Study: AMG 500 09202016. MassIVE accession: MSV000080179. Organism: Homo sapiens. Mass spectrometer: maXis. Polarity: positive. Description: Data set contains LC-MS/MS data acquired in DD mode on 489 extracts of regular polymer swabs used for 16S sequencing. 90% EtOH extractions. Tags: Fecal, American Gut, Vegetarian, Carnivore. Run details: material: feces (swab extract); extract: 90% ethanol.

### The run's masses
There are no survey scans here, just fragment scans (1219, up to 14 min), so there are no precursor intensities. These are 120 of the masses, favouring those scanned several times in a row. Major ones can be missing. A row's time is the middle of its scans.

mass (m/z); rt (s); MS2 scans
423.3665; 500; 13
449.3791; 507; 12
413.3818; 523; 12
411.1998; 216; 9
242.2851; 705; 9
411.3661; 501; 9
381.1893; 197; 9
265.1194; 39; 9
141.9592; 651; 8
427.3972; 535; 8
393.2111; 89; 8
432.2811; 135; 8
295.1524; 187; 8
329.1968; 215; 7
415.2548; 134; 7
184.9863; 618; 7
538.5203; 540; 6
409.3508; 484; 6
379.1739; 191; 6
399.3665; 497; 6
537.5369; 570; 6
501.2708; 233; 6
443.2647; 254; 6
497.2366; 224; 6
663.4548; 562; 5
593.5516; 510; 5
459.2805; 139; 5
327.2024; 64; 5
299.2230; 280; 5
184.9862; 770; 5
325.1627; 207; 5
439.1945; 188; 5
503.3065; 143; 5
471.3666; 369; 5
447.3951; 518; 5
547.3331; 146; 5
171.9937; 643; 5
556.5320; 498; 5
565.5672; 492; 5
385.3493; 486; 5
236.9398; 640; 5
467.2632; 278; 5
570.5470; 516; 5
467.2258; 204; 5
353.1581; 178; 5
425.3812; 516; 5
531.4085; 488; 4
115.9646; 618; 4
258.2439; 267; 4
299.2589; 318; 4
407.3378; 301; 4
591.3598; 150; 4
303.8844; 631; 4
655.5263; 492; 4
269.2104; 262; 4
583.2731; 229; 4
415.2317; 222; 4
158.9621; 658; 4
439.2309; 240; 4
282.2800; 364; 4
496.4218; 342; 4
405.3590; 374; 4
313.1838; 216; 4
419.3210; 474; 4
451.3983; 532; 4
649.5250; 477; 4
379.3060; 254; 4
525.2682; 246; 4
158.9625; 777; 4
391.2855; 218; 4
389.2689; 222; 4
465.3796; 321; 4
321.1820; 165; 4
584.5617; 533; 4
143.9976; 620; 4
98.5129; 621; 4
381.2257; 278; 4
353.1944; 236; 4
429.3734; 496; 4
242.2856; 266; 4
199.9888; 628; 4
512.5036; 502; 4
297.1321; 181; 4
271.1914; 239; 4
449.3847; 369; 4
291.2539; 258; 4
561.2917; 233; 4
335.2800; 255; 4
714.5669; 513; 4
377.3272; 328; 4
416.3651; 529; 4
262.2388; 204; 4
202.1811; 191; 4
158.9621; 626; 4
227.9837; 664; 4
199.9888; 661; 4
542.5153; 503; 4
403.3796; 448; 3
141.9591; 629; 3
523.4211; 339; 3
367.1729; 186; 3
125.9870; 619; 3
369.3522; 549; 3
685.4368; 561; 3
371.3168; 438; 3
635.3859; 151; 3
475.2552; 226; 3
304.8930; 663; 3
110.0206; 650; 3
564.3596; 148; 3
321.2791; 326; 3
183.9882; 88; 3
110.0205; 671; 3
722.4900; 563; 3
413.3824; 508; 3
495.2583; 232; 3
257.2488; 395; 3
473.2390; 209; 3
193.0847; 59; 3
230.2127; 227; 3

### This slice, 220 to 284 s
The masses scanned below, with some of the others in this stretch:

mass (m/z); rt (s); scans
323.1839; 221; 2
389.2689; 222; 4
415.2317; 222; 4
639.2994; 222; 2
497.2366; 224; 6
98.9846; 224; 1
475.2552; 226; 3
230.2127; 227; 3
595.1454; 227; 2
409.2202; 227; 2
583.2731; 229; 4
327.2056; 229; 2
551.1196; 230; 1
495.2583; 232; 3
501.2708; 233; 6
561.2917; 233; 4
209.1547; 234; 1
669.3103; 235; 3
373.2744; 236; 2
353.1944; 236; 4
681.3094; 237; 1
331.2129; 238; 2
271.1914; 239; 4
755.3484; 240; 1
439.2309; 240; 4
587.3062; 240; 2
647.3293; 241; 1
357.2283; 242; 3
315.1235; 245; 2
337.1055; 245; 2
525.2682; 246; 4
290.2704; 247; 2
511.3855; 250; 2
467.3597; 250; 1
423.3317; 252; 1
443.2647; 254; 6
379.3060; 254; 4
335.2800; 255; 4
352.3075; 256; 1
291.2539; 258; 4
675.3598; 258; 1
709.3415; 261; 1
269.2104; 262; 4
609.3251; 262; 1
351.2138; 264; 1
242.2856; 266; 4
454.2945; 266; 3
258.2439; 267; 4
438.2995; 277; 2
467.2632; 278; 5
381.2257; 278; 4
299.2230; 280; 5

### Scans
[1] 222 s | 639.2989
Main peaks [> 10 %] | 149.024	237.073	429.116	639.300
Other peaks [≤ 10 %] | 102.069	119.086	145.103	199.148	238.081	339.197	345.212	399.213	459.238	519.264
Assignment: Low-mass fragments fit 119.086 C9H11+.

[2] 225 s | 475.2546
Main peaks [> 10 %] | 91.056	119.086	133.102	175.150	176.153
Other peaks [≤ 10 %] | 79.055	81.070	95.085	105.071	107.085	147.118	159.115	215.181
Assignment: Tentative composition C23H39O10+. This scan alone may not settle the call.

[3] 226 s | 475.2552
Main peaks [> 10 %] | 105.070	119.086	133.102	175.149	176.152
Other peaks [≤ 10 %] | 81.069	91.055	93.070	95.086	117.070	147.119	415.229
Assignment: Level 4: C23H38O10 | [M+H]+.
Peak assignments: 81.069 C6H9+; 91.055 C7H7+; 93.070 C7H9+; 95.086 C7H11+; 105.070 C8H9+; 117.070 C9H9+; 119.086 C9H11+; 175.149 C13H19+

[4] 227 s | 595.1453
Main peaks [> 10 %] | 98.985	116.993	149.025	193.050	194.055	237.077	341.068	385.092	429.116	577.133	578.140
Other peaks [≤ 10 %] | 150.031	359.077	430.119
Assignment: [M+H]+ of C30H26O13; best candidate, uncertain: O=C(O)c1ccc(C(=O)OCCOC(=O)c2ccc(C(=O)OCCOC(=O)c3ccc(C(=O)OCCO)cc3)cc2)cc1.

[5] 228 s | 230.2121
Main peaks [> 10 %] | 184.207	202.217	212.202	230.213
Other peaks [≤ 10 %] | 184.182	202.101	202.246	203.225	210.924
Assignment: Formula candidates: C13H28NO2+ 0.90. If right, neutral C13H27NO2, [M+H]+. Assuming C13H28NO2+: fragments: 212.202 C13H26NO+, 202.217 C12H28NO+. Mass differences fit H2O to 212.202, CO to 202.217, CH2O2 to 184.207.

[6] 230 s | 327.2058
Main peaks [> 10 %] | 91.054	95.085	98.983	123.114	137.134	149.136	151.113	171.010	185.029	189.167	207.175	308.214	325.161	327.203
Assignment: Low-mass fragments fit 95.085 C7H11+, 91.054 C7H7+. Commonly read as 91.054 (benzyl or tropylium), though other structures fit.

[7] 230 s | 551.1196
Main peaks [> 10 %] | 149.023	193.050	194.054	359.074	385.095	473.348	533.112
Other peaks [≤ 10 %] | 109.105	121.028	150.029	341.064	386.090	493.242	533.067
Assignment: Formula candidates: C25H30Cl2NaO8+ 0.23.

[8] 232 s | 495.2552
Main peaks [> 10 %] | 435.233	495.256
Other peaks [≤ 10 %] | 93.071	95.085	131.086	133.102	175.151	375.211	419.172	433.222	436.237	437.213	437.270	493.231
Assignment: Tentative composition C24H40NaO9+. This scan alone may not settle the call.

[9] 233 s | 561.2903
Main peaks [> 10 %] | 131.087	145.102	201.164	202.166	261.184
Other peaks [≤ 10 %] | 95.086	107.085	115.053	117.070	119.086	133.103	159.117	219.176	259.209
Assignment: Low-mass fragments fit 159.117 C12H15+, 145.102 C11H13+, 119.086 C9H11+, 117.070 C9H9+, 95.086 C7H11+.

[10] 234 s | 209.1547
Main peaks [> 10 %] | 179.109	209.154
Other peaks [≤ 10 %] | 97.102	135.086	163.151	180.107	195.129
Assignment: Tentative composition C13H21O2+. This scan alone may not settle the call.

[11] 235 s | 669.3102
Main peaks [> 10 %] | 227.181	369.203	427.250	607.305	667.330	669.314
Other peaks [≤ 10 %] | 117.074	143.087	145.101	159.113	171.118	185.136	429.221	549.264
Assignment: Low-mass fragments fit 145.101 C11H13+.

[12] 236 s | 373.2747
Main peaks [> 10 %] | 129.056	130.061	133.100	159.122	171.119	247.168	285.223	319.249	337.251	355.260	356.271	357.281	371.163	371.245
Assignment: Composition C24H37O3+; not identified further.
Peak assignments: 133.100 C10H13+; 247.168 C16H23O2+; 285.223 C20H29O+ (loss of C4H8O2); 337.251 C24H33O+ (loss of 2 H2O); 355.260 C24H35O2+ (loss of H2O); 356.271 C24H36O2+•

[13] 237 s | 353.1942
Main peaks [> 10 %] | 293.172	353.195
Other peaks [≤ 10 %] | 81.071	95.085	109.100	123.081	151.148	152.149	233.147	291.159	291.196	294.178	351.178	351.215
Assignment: Ion C17H30NaO6+, likely [M+Na]+ of C17H30O6; structure open.
Structure candidates for C17H30O6 [M+Na]+, most likely first: (3,7-diacetyloxy-2,8-dimethylnonan-5-yl) acetate, CC(=O)OC(CC(OC(C)=O)C(C)C)CC(OC(C)=O)C(C)C 11%; 2,2-bis(acetyloxymethyl)nonyl acetate, CCCCCCCC(COC(C)=O)(COC(C)=O)COC(C)=O 11%; none of these 78%
Peak assignments: 81.071 C6H9+; 95.085 C7H11+; 109.100 C8H13+; 123.081 C8H11O+; 151.148 C11H19+; 293.172 C15H26NaO4+ (loss of C2H4O2); 353.195 C17H30NaO6+ precursor

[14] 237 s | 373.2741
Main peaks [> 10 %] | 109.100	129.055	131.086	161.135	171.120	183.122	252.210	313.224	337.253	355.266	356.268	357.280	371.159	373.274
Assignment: Composition C24H37O3+; not identified further.

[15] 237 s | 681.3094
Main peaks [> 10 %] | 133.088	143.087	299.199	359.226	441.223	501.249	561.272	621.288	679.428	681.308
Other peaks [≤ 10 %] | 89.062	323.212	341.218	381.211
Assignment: Mass differences fit C2H4O2 to 621.288, C6H12O6 to 501.249.

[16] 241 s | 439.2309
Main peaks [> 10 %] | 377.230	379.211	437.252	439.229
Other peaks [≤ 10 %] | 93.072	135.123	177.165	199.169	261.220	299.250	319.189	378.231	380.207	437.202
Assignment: Ion C21H36NaO8+, likely [M+Na]+ of C21H36O8; structure open. Class: Carboxylic acids and derivatives.
Peak assignments: 199.169 C12H23O2+; 377.230 C20H34NaO5+ (loss of CH2O3); 439.229 C21H36NaO8+ precursor

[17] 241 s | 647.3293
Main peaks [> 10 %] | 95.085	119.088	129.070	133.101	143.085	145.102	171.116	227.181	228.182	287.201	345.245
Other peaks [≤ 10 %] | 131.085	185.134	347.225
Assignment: Tentative composition C31H51O14+. Another ion of the same compound would help confirm this.

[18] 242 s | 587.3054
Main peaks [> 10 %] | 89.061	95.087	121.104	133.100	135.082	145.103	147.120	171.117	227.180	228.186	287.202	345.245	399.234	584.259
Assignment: Low-mass fragments fit 171.117 C13H15+.

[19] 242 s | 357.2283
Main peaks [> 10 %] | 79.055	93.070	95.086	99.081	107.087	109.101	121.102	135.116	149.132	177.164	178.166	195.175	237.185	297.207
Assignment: Ion C19H33O6+, likely [M+H]+ of C19H32O6; structure open.
Peak assignments: 79.055 C6H7+; 93.070 C7H9+; 95.086 C7H11+; 99.081 C6H11O+; 109.101 C8H13+; 121.102 C9H13+; 135.116 C10H15+; 149.132 C11H17+; 177.164 C13H21+; 195.175 C13H23O+; 237.185 C15H25O2+; 297.207 C17H29O4+ (loss of C2H4O2)

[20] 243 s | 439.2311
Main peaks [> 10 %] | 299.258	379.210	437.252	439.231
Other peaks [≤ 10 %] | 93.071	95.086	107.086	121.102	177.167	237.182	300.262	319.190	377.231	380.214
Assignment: Ion C21H36NaO8+, likely [M+Na]+ of C21H36O8; structure open.
Peak assignments: 95.086 C7H11+; 107.086 C8H11+; 237.182 C13H26NaO2+; 299.258 C18H35O3+; 319.190 C19H27O4+; 377.231 C20H34NaO5+ (loss of CH2O3); 439.231 C21H36NaO8+ precursor

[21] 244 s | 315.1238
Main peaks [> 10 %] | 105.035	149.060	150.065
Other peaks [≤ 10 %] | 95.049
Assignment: [M+H]+ of C18H18O5; best candidate, uncertain: Diethylene glycol dibenzoate, O=C(OCCOCCOC(=O)c1ccccc1)c1ccccc1. This scan alone may not settle the call.
Structure candidates for C18H18O5 [M+H]+, most likely first: Diethylene glycol dibenzoate, O=C(OCCOCCOC(=O)c1ccccc1)c1ccccc1 64%; none of these 36%
Peak assignments: 95.049 C6H7O+; 149.060 C9H9O2+

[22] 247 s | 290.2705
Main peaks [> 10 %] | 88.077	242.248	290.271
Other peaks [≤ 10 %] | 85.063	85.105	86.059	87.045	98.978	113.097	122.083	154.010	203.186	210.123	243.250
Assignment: Tentative composition C16H36NO3+. This scan alone may not settle the call.
Peak assignments: 86.059 C4H8NO+; 88.077 C4H10NO+; 113.097 C7H13O+; 242.248 C15H32NO+ (loss of CH4O2); 290.271 C16H36NO3+ precursor

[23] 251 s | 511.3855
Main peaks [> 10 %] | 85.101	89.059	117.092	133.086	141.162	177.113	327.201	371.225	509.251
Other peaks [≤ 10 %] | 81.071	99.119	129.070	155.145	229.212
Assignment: Ion C26H55O9+, likely [M+H]+ of C26H54O9; structure open. Class: Organooxygen compounds.
Peak assignments: 81.071 C6H9+; 85.101 C6H13+; 89.059 C4H9O2+; 129.070 C10H9+; 133.086 C6H13O3+; 177.113 C8H17O4+; 327.201 C14H31O8+; 371.225 C16H35O9+

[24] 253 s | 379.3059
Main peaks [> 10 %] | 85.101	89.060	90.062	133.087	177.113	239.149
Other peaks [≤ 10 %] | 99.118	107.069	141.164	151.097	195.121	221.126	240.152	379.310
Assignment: Ion C20H43O6+, likely [M+H]+ of C20H42O6; structure open. Class: Organooxygen compounds.
Structure candidates for C20H42O6 [M+H]+, most likely first: 2-[2-[2-[2-(2-decoxyethoxy)ethoxy]ethoxy]ethoxy]ethanol, CCCCCCCCCCOCCOCCOCCOCCOCCO 43%; CCCCCCCCC(C)OCCOCCOCCOCCOCCO 17%; CCCCCCC(C)CCOCCOCCOCCOCCOCCO 4%; none of these 36%
Peak assignments: 85.101 C6H13+; 89.060 C4H9O2+; 99.118 C7H15+; 107.069 C4H11O3+; 141.164 C10H21+; 151.097 C6H15O4+; 195.121 C8H19O5+; 239.149 C10H23O6+

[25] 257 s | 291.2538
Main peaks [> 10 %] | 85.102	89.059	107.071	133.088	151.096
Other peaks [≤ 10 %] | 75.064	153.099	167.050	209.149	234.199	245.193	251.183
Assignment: Ion C16H35O4+, likely [M+H]+ of C16H34O4; structure open. Class: Organooxygen compounds.
Peak assignments: 85.102 C6H13+; 107.071 C4H11O3+; 151.096 C6H15O4+

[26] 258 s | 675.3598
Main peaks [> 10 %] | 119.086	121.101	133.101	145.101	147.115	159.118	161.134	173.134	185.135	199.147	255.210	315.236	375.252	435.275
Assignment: Low-mass fragments fit 145.101 C11H13+, 133.101 C10H13+, 121.101 C9H13+, 119.086 C9H11+.

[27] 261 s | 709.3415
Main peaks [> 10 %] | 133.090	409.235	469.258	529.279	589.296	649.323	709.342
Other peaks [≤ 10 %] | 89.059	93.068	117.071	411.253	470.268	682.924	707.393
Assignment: Mass differences fit C6H12O6 to 529.279. Low-mass fragments fit 89.059 C4H9O2+. Commonly read as 89.059 (polyethylene glycol unit), though other structures fit.

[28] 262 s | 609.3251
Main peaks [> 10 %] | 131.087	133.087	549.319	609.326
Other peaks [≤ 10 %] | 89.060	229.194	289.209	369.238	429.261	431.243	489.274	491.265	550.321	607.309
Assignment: Mass differences fit C6H12O6 to 429.261. Low-mass fragments fit 133.087 C6H13O3+, 89.060 C4H9O2+. Commonly read as 133.087 (polyethylene glycol unit), 89.060 (polyethylene glycol unit), though other structures fit.

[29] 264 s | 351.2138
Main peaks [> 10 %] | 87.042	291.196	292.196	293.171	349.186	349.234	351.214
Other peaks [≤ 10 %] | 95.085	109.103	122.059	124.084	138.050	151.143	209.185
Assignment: Low-mass fragments fit 95.085 C7H11+.

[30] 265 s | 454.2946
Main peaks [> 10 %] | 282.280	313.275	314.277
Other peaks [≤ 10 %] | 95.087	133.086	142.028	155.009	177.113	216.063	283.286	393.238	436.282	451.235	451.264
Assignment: Lipid: LPE 16:0 (C21H44NO7P, [M+H]+). Branching and the place of the chain on the backbone are not determined.
Peak assignments: 133.086 C6H13O3+; 155.009 C3H8O5P+; 177.113 C8H17O4+; 216.063 C5H15NO6P+; 282.280 C18H36NO+; 393.238 C19H38O6P+ (loss of C2H7NO); 436.282 C21H43NO6P+ (loss of H2O)

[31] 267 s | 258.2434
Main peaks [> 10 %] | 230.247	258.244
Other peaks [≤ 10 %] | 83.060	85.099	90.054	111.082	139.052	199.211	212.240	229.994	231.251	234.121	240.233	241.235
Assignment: Formula candidates: C15H32NO2+ 0.47. Mass differences fit H2O to 240.233, CO to 230.247.

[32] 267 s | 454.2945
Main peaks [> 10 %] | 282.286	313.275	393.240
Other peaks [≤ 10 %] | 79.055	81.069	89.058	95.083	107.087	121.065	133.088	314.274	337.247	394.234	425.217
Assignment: Level 3: LPE 16:0 | C21H44NO7P | [M+H]+.
Peak assignments: 79.055 C6H7+; 81.069 C6H9+; 121.065 C8H9O+; 313.275 C19H37O3+; 393.240 C19H38O6P+ (loss of C2H7NO); 394.234 C18H37NO6P+ (loss of C3H8O)

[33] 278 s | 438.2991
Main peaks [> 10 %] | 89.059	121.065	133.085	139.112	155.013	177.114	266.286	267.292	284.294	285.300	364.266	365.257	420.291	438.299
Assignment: Tentative composition C21H45NO6P+.

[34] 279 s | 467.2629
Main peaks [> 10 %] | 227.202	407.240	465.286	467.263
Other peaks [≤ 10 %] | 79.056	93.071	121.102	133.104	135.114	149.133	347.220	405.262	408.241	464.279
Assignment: Composition C23H40NaO8+; not identified further. This scan alone may not settle the call.

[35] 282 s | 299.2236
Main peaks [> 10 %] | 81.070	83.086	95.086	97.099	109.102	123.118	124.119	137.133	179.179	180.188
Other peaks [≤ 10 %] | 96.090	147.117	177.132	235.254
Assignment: Ion C17H31O4+, likely [M+H]+ of C17H30O4; structure open.
Peak assignments: 81.070 C6H9+; 83.086 C6H11+; 95.086 C7H11+; 109.102 C8H13+; 123.118 C9H15+; 137.133 C10H17+; 147.117 C11H15+; 179.179 C13H23+

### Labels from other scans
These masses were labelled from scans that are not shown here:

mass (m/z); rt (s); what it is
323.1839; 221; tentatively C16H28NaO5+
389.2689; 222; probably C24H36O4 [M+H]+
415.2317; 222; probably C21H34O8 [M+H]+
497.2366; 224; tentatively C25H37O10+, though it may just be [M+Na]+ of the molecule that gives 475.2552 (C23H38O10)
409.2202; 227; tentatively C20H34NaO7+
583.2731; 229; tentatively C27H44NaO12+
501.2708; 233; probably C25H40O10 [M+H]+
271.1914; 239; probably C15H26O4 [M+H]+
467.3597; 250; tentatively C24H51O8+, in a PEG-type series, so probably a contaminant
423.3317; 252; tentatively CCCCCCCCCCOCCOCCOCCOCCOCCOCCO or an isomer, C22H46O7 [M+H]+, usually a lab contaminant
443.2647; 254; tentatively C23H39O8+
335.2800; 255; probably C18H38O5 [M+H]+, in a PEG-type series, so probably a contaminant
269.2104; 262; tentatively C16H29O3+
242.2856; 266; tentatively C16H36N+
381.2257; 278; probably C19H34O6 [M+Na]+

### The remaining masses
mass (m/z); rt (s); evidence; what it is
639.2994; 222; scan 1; unknown
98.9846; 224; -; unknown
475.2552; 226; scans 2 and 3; probably C23H38O10 [M+H]+
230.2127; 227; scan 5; unknown
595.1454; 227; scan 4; tentatively O=C(O)c1ccc(C(=O)OCCOC(=O)c2ccc(C(=O)OCCOC(=O)c3ccc(C(=O)OCCO)cc3)cc2)cc1, C30H26O13 [M+H]+, usually a lab contaminant
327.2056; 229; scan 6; unknown
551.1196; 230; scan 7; unknown
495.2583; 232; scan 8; tentatively C24H40NaO9+
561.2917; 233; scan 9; unknown
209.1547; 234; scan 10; tentatively C13H21O2+
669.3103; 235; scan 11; unknown
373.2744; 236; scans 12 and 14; C24H37O3+
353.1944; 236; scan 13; probably C17H30O6 [M+Na]+
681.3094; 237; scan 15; unknown
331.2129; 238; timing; probably [M+H]+ of the molecule that gives 353.1944 (C17H30O6)
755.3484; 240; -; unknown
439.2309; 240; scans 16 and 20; probably C21H36O8 [M+Na]+
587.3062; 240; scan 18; unknown
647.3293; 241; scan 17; tentatively C31H51O14+
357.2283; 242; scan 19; probably C19H32O6 [M+H]+
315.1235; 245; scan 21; tentatively Diethylene glycol dibenzoate, C18H18O5 [M+H]+, usually a lab contaminant
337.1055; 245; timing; probably [M+Na]+ of the molecule that gives 315.1235 (tentatively Diethylene glycol dibenzoate), usually a lab contaminant
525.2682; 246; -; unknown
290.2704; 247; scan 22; tentatively C16H36NO3+
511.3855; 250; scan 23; probably C26H54O9 [M+H]+, in a PEG-type series, so probably a contaminant
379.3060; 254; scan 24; probably C20H42O6 [M+H]+, in a PEG-type series, so probably a contaminant
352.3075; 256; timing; probably [M+NH4]+ of the molecule that gives 335.2800 (C18H38O5), in a PEG-type series, so probably a contaminant
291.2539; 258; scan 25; probably C16H34O4 [M+H]+, in a PEG-type series, so probably a contaminant
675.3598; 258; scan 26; unknown
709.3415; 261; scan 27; unknown
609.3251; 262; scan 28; unknown
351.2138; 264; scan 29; unknown
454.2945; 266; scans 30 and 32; LPE 16:0, C21H44NO7P [M+H]+
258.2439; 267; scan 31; unknown
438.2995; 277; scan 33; tentatively C21H45NO6P+
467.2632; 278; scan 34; probably C23H40NaO8+
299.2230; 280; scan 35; probably C17H30O4 [M+H]+

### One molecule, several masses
- At 236 s, 2 masses probably come from one molecule, C17H30O6: 353.1944 [M+Na]+ and 331.2129 [M+H]+.
- At 245 s, 2 masses probably come from one molecule, tentatively Diethylene glycol dibenzoate (C18H18O5), usually a lab contaminant: 315.1235 [M+H]+ and 337.1055 [M+Na]+.
- At 255 s, 2 masses probably come from one molecule, C18H38O5, in a PEG-type series, so probably a contaminant: 335.2800 [M+H]+ and 352.3075 [M+NH4]+.